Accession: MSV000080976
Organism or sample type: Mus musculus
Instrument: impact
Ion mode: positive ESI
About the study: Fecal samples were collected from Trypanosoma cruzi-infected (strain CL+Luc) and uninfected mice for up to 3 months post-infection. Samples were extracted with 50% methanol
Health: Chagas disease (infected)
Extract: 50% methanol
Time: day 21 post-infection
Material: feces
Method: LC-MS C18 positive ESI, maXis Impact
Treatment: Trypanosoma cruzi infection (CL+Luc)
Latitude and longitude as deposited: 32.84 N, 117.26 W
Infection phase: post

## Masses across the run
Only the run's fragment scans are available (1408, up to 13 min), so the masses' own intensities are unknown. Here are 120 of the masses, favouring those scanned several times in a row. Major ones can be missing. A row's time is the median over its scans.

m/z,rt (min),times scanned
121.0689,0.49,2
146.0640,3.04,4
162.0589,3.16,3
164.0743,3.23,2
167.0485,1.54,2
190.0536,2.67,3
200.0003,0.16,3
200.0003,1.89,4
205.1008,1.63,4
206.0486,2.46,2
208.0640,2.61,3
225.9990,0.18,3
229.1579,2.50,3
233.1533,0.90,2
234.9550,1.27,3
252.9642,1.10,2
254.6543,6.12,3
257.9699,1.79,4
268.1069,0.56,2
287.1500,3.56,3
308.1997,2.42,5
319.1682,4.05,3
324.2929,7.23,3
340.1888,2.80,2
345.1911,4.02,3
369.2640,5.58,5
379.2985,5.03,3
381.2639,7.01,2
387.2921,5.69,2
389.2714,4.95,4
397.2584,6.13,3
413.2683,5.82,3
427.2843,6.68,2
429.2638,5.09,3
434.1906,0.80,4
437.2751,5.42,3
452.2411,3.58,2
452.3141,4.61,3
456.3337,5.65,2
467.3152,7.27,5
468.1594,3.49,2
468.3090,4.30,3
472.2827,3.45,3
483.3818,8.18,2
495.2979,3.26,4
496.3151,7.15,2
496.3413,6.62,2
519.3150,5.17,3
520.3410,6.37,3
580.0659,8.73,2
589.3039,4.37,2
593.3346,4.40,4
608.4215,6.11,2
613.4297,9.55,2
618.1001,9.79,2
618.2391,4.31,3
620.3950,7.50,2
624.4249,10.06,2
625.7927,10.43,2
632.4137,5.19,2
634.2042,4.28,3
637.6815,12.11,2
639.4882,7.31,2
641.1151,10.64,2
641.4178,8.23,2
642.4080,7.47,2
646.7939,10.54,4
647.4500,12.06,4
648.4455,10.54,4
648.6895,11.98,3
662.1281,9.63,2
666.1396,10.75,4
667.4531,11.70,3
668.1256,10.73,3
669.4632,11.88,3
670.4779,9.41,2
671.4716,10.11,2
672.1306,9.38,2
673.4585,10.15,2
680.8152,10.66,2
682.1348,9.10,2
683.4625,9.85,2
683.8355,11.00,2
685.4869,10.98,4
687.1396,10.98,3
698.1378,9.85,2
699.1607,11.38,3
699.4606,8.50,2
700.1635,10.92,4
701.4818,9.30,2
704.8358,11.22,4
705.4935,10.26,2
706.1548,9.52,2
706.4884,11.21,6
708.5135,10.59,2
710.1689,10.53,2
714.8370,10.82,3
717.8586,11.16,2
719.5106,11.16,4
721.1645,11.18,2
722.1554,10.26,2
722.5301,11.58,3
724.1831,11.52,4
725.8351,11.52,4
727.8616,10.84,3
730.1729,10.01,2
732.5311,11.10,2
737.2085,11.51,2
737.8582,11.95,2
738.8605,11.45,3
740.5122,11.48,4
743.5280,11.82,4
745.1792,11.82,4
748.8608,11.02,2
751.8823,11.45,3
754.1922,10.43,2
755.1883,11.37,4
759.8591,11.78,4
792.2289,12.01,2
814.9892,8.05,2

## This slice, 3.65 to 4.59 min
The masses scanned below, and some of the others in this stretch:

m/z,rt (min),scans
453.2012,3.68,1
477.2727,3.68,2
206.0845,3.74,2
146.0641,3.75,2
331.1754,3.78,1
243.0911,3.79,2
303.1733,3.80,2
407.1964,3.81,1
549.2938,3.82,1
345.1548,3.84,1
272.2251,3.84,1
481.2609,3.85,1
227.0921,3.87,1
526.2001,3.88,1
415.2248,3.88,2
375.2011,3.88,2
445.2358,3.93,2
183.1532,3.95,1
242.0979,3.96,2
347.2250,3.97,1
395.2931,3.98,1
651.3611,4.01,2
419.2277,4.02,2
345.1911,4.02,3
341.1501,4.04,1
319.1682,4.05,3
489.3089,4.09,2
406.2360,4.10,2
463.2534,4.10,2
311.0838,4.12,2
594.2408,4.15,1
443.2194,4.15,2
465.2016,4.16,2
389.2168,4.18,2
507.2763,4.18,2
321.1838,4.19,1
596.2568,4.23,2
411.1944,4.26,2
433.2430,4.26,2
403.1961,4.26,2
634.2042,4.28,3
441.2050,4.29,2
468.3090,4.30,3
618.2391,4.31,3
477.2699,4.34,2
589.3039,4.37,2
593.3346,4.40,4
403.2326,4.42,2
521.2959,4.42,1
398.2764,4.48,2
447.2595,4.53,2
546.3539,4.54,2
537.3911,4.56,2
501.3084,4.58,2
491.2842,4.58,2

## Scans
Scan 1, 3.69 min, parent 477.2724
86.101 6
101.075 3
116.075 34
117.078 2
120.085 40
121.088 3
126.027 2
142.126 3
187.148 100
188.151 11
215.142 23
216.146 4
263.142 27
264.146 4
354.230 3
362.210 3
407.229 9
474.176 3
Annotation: Ion formula probably C24H37N4O6+. A better scan would help confirm this.

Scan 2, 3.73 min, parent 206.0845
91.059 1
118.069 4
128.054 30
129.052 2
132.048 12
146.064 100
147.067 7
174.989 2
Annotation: Ion formula probably C11H12NO3+. Much of the strong signal is not assigned to this ion.

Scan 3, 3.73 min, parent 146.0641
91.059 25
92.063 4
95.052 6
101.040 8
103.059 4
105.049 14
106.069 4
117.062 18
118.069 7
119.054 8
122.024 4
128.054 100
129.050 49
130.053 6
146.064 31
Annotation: C6H12NOS+; most likely C6H11NOS as [M+H]+. No structure assigned. A better scan would help confirm this.
Assigned peaks:
  91.059 = C4H11S+
  118.069 = C5H12NS+
  119.054 = C5H11OS+
  128.054 = C6H10NS+
  146.064 = C6H12NOS+ (precursor)

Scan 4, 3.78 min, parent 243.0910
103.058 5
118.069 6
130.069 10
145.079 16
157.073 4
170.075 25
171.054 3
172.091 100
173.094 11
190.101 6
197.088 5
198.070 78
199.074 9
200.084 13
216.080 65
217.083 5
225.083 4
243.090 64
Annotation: Likely lumichrome, Cc1cc2nc3[nH]c(=O)[nH]c(=O)c3nc2cc1C (C12H10N4O2, [M+H]+). Much of the strong signal is not assigned to this ion.

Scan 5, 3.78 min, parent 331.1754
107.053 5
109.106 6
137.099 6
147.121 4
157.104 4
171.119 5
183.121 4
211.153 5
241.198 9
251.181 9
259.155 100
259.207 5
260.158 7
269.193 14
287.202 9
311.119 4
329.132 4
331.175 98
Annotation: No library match. Ranked ion formulas (unconfirmed): C20H27O2S+ 0.58. Assuming C20H27O2S+: assigned ions: 287.202 C19H27O2+, 269.193 C19H25O+, 259.207 C18H27O+, 259.155 C17H23S+, 251.181 C19H23+, 241.198 C18H25+, 211.153 C13H23S+, 183.121 C11H19S+, 171.119 C13H15+, 107.053 C4H11OS+.

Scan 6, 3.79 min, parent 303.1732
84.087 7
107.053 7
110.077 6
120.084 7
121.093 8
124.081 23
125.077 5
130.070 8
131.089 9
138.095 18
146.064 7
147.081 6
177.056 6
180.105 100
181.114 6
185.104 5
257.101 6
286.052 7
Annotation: Ion formula probably C17H23N2O3+. A better scan would help confirm this. Much of the strong signal is not assigned to this ion.

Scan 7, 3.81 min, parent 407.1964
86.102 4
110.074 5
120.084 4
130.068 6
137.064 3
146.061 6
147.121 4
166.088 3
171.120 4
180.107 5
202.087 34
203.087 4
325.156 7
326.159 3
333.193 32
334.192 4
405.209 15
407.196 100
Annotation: Ion formula probably C22H28N2NaO4+.

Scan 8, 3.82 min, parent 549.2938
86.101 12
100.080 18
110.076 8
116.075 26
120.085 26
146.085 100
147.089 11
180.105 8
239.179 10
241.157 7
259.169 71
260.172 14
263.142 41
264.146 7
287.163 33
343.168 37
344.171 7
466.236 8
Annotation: Ion formula probably C27H41N4O8+.
Assigned peaks:
  146.085 = C9H10N2+•
  239.179 = C13H23N2O2+
  241.157 = C12H21N2O3+
  259.169 = C12H23N2O4+
  263.142 = C14H19N2O3+
  287.163 = C13H23N2O5+
  343.168 = C19H23N2O4+

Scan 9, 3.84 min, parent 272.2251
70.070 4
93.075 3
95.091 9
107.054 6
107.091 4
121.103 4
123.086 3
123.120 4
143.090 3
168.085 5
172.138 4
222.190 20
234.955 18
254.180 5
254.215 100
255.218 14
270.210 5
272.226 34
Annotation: Ion formula probably C15H30NO3+. A better scan would help confirm this.
Assigned peaks:
  121.103 = C9H13+
  254.215 = C15H28NO2+
  272.226 = C15H30NO3+ (precursor)

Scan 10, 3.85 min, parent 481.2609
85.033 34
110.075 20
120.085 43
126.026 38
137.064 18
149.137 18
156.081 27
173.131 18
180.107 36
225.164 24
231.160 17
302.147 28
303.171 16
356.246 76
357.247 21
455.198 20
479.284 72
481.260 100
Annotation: Ion formula C21H41N2O8S+; adduct and structure open. A better scan would help confirm this.

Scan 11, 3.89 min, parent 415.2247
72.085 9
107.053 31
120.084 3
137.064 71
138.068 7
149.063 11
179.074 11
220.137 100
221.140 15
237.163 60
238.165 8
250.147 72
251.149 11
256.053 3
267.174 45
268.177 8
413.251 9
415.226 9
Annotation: C23H31N2O5+; most likely C23H30N2O5 as [M+H]+. No structure assigned. Likely class: Phenols. A better scan would help confirm this.
Assigned peaks:
  179.074 = C13H9N+•
  220.137 = C13H18NO2+
  237.163 = C13H21N2O2+
  250.147 = C14H20NO3+
  267.174 = C14H23N2O3+
  415.226 = C23H31N2O5+ (precursor)
Chance of each structure for C23H30N2O5 [M+H]+:
  0.15 COc1cc(CCC(=O)NCCCCNC(=O)CCc2ccc(O)cc2)ccc1O (in silico)
  0.85 other

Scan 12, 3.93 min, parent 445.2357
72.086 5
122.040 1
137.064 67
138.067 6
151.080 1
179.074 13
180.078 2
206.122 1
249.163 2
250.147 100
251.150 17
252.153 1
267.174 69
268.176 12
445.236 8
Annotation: Tentatively JBIR-94, COc1cc(CCC(=O)NCCCCNC(=O)CCc2ccc(O)c(OC)c2)ccc1O (C24H32N2O6, [M+H]+). Likely class: Phenols.
Assigned peaks:
  179.074 = C13H9N+•
  250.147 = C14H20NO3+
  267.174 = C14H23N2O3+
  445.236 = C24H33N2O6+ (precursor)
Chance of each structure for C24H32N2O6 [M+H]+:
  0.69 JBIR-94, COc1cc(CCC(=O)NCCCCNC(=O)CCc2ccc(O)c(OC)c2)ccc1O
  0.31 other

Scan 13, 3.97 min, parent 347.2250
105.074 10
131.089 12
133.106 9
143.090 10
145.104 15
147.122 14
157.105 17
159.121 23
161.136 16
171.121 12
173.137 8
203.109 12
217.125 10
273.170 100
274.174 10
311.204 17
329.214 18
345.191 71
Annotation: Ion formula probably C21H31O4+. This ion alone may not settle the call. Much of the strong signal is not assigned to this ion.

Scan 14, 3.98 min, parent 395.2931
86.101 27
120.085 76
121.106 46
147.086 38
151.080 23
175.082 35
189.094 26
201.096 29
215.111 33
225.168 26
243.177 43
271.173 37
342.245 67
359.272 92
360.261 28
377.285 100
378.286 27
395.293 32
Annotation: C22H39N2O4+; most likely C22H38N2O4 as [M+H]+. No structure assigned. Much of the strong signal is not assigned to this ion.

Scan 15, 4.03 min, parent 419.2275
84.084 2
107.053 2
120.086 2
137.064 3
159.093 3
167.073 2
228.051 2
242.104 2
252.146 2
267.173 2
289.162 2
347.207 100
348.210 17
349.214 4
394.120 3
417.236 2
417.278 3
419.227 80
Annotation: C18H36NaO9+; most likely C18H36O9 as [M+Na]+. No structure assigned. Likely class: Carboxylic acids and derivatives.
Chance of each structure for C18H36O9 [M+Na]+:
  0.06 CCCOCCOCCOCCOCCOCCOCCOCCC(=O)O
  0.04 O=C(O)CCOCCCOCCCOCCCOCCCOCC(O)CO (in silico)
  0.04 CC(C)OCCOCCOCCOCCOCCOCCOCCC(=O)O
  0.03 COCCOCCOCCOCCOCCCOCCCOCCC(=O)O (in silico)
  0.83 other

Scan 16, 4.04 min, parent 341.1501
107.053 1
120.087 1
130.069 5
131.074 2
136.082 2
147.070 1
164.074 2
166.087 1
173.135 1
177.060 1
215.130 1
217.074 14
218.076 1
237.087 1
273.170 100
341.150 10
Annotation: Ion formula C17H22N2NaO4+; adduct and structure open. This ion alone may not settle the call. Much of the strong signal is not assigned to this ion.

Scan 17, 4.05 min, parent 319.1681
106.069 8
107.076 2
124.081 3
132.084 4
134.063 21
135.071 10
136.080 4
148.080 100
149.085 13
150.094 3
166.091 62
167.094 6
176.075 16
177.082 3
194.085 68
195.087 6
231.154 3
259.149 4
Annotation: Ion formula probably C17H23N2O4+. A better scan would help confirm this. Much of the strong signal is not assigned to this ion.

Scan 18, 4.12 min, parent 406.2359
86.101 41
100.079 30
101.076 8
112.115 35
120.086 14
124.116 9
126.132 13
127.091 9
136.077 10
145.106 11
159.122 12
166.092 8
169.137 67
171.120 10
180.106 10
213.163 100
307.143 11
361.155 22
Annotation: Ion formula probably C21H32N3O5+. A better scan would help confirm this. Much of the strong signal is not assigned to this ion.

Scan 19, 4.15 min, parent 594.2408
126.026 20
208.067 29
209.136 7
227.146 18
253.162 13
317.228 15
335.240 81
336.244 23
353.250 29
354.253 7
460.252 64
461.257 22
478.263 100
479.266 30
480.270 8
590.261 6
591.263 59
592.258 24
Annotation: C26H44NO10S2+; most likely C26H43NO10S2 as [M+H]+. No structure assigned.
Assigned peaks:
  208.067 = C7H14NO4S+
  209.136 = C16H17+
  227.146 = C16H19O+
  253.162 = C18H21O+
  317.228 = C24H29+
  335.240 = C24H31O+
  353.250 = C24H33O2+
  460.252 = C23H40O7S+•
Chance of each structure for C26H43NO10S2 [M+H]+:
  0.04 CC(CCC(=O)NCCS(=O)(=O)O)C1CCC2C3C(=O)CC4CC(OS(=O)(=O)O)CCC4(C)C3CC(O)C12C (in silico)
  0.03 CC(CCC(=O)NCCS(=O)(=O)O)C1CCC2C3C(OS(=O)(=O)O)CC4CC(=O)CCC4(C)C3CC(O)C12C (in silico)
  0.03 CC(CCC(=O)NCCS(=O)(=O)O)C1CCC2C3C(O)CC4CC(=O)CCC4(C)C3CC(OS(=O)(=O)O)C12C (in silico)
  0.90 other

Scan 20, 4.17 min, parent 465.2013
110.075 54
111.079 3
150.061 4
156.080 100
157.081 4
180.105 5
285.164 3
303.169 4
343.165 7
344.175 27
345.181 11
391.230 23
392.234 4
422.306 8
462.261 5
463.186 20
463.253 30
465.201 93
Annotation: C24H30N2NaO6+; most likely C24H30N2O6 as [M+Na]+. No structure assigned. Likely class: Cinnamic acids and derivatives. This ion alone may not settle the call.
Assigned peaks:
  156.080 = C9H11NNa+
  343.165 = C17H24N2NaO4+
  465.201 = C24H30N2NaO6+ (precursor)

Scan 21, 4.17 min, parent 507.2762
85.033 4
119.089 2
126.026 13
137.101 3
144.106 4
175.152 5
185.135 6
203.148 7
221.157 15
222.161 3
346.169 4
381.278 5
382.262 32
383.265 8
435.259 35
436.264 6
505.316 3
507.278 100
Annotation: Ion formula probably C23H43N2O8S+.
Assigned peaks:
  126.026 = C5H6N2S+•
  185.135 = C14H17+
  203.148 = C11H23OS+
  221.157 = C14H21O2+
  381.278 = C21H37N2O4+
  382.262 = C21H36NO5+
  435.259 = C20H39N2O6S+
  507.278 = C23H43N2O8S+ (precursor)

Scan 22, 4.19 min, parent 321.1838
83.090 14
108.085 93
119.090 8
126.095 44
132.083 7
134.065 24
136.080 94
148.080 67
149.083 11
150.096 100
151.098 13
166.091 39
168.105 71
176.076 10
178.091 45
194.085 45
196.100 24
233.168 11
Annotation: Ion formula probably C17H25N2O4+. The call may need more than this one scan. Much of the strong signal is not assigned to this ion.

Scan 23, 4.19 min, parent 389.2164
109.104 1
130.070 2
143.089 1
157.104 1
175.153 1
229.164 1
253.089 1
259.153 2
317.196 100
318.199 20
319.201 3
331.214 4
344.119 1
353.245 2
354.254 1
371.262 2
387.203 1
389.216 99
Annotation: Ion formula probably C17H34NaO8+.
Assigned peaks:
  317.196 = C14H30NaO6+
  389.216 = C17H34NaO8+ (precursor)
Chance of each structure for C17H34O8 [M+Na]+:
  0.37 CCCCOCCOCCOCCOCCOCCOCCC(=O)O
  0.63 other

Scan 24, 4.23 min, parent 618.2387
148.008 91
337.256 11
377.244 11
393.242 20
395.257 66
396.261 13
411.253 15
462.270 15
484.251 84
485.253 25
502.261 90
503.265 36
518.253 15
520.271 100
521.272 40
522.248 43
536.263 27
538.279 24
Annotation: Ion formula C26H45NNaO10S2+; adduct and structure open. Likely class: Steroids and steroid derivatives.
Assigned peaks:
  148.008 = C4H6NO3S+
  538.279 = C26H43NaO10+•

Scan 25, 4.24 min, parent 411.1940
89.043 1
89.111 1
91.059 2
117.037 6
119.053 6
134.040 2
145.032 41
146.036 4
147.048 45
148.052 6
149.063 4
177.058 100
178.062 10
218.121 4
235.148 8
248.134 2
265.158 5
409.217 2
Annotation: Likely COc1cc(C=CC(=O)NCCCCNC(=O)C=Cc2ccc(O)cc2)ccc1O (C23H26N2O5, [M+H]+). Likely class: Cinnamic acids and derivatives. A better scan would help confirm this.
Assigned peaks:
  177.058 = C13H7N+•
  265.158 = C14H21N2O3+
Chance of each structure for C23H26N2O5 [M+H]+:
  0.74 COc1cc(C=CC(=O)NCCCCNC(=O)C=Cc2ccc(O)cc2)ccc1O
  0.26 other

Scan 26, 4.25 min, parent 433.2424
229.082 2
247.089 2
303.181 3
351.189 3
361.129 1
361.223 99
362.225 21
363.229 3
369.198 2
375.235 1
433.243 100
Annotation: C19H38NaO9+; most likely C19H38O9 as [M+Na]+. No structure assigned. Likely class: Carboxylic acids and derivatives.
Assigned peaks:
  361.223 = C16H34NaO7+
  433.243 = C19H38NaO9+ (precursor)
Chance of each structure for C19H38O9 [M+Na]+:
  0.23 CCCCOCCOCCOCCOCCOCCOCCOCCC(=O)O
  0.77 other

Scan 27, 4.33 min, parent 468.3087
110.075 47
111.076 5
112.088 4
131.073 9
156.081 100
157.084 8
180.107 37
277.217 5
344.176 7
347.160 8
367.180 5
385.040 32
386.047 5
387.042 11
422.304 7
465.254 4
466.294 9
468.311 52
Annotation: Ion formula C24H42N3O6+; adduct and structure open. A better scan would help confirm this.

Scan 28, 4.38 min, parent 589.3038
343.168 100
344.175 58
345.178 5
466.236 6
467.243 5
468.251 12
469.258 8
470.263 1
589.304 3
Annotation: Tentatively C=CC1=C(C)C(CC2=NC(=Cc3[nH]c(CC4NC(=O)C(C)=C4CC)c(C)c3CCC(=O)O)C(CCC(=O)O)=C2C)NC1=O (C33H40N4O6, [M+H]+). Likely class: Tetrapyrroles and derivatives.
Assigned peaks:
  343.168 = C19H23N2O4+
  344.175 = C19H24N2O4+•
  466.236 = C26H32N3O5+
  468.251 = C26H34N3O5+
  589.304 = C33H41N4O6+ (precursor)
Chance of each structure for C33H40N4O6 [M+H]+:
  0.55 C=CC1=C(C)C(CC2=NC(=Cc3[nH]c(CC4NC(=O)C(C)=C4CC)c(C)c3CCC(=O)O)C(CCC(=O)O)=C2C)NC1=O
  0.45 other

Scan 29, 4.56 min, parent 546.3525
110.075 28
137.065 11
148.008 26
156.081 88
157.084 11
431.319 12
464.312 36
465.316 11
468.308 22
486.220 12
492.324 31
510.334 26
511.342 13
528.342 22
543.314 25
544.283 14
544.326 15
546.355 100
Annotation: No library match. No formula scored well. Mass differences fit H2O to 528.342, 2 H2O to 510.334, 3 H2O to 492.324, C6H6 to 468.308.

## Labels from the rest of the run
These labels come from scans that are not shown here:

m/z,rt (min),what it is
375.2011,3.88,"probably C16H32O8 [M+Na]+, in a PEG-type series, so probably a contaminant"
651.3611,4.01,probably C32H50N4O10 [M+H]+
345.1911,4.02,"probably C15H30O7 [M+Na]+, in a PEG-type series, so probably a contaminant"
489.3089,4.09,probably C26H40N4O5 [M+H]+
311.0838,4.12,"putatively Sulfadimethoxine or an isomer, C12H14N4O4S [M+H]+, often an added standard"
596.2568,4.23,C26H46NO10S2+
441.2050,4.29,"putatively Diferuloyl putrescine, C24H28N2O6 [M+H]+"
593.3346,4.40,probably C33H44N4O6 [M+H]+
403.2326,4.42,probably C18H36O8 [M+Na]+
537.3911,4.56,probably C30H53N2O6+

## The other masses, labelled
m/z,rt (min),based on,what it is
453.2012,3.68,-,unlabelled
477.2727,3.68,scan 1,tentatively C24H37N4O6+
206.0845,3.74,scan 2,tentatively C11H12NO3+ (the spectrum may be mixed)
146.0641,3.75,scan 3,probably C6H11NOS [M+H]+
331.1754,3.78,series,"probably a PEG-type polymer or detergent, in a series with steps of C2H4O"
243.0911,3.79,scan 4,"likely lumichrome, C12H10N4O2 [M+H]+ (the spectrum may be mixed)"
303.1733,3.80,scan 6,tentatively C17H23N2O3+ (the spectrum may be mixed)
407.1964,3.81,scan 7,tentatively C22H28N2NaO4+
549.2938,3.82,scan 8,tentatively C27H41N4O8+
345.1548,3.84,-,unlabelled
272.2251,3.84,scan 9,tentatively C15H30NO3+
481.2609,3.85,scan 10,probably C21H41N2O8S+
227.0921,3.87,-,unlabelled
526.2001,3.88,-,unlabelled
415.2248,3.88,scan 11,probably C23H30N2O5 [M+H]+
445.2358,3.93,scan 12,"tentatively JBIR-94, C24H32N2O6 [M+H]+"
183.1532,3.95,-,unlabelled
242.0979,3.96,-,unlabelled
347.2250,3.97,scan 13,tentatively C21H31O4+ (the spectrum may be mixed)
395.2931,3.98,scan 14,probably C22H38N2O4 [M+H]+ (the spectrum may be mixed)
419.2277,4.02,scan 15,"probably C18H36O9 [M+Na]+, in a PEG-type series, so probably a contaminant"
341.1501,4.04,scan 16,probably C17H22N2NaO4+ (the spectrum may be mixed)
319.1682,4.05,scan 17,tentatively C17H23N2O4+ (the spectrum may be mixed)
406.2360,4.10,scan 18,tentatively C21H32N3O5+ (the spectrum may be mixed)
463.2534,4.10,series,"probably a PEG-type polymer or detergent, in a series with steps of C2H4O"
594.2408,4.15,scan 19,probably C26H43NO10S2 [M+H]+
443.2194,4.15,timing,probably [M+H]+ of the molecule that gives 465.2016 (C24H30N2O6)
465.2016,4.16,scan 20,probably C24H30N2O6 [M+Na]+
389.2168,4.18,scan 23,"tentatively C17H34NaO8+, in a PEG-type series, so probably a contaminant"
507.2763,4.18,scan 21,tentatively C23H43N2O8S+
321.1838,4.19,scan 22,tentatively C17H25N2O4+ (the spectrum may be mixed)
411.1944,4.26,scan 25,"likely COc1cc(C=CC(=O)NCCCCNC(=O)C=Cc2ccc(O)cc2)ccc1O, C23H26N2O5 [M+H]+"
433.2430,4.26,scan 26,"probably C19H38O9 [M+Na]+, in a PEG-type series, so probably a contaminant"
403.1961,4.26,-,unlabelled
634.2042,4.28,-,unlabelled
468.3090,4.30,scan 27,probably C24H42N3O6+
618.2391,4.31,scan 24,C26H45NNaO10S2+
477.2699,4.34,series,"probably a PEG-type polymer or detergent, in a series with steps of C2H4O"
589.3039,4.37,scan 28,"tentatively C=CC1=C(C)C(CC2=NC(=Cc3[nH]c(CC4NC(=O)C(C)=C4CC)c(C)c3CCC(=O)O)C(CCC(=O)O)=C2C)NC1=O, C33H40N4O6 [M+H]+"
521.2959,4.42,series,"probably a PEG-type polymer or detergent, in a series with steps of C2H4O"
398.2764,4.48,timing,probably [M+NH4]+ of the molecule that gives 403.2326 (C18H36O8)
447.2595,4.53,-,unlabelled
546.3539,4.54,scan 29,unlabelled
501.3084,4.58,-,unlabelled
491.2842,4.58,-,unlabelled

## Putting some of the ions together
- At 4.16 min, 2 masses probably come from one molecule, C24H30N2O6: 465.2016 [M+Na]+ and 443.2194 [M+H]+.
- At 4.42 min, 2 masses probably come from one molecule, C18H36O8: 403.2326 [M+Na]+ and 398.2764 [M+NH4]+.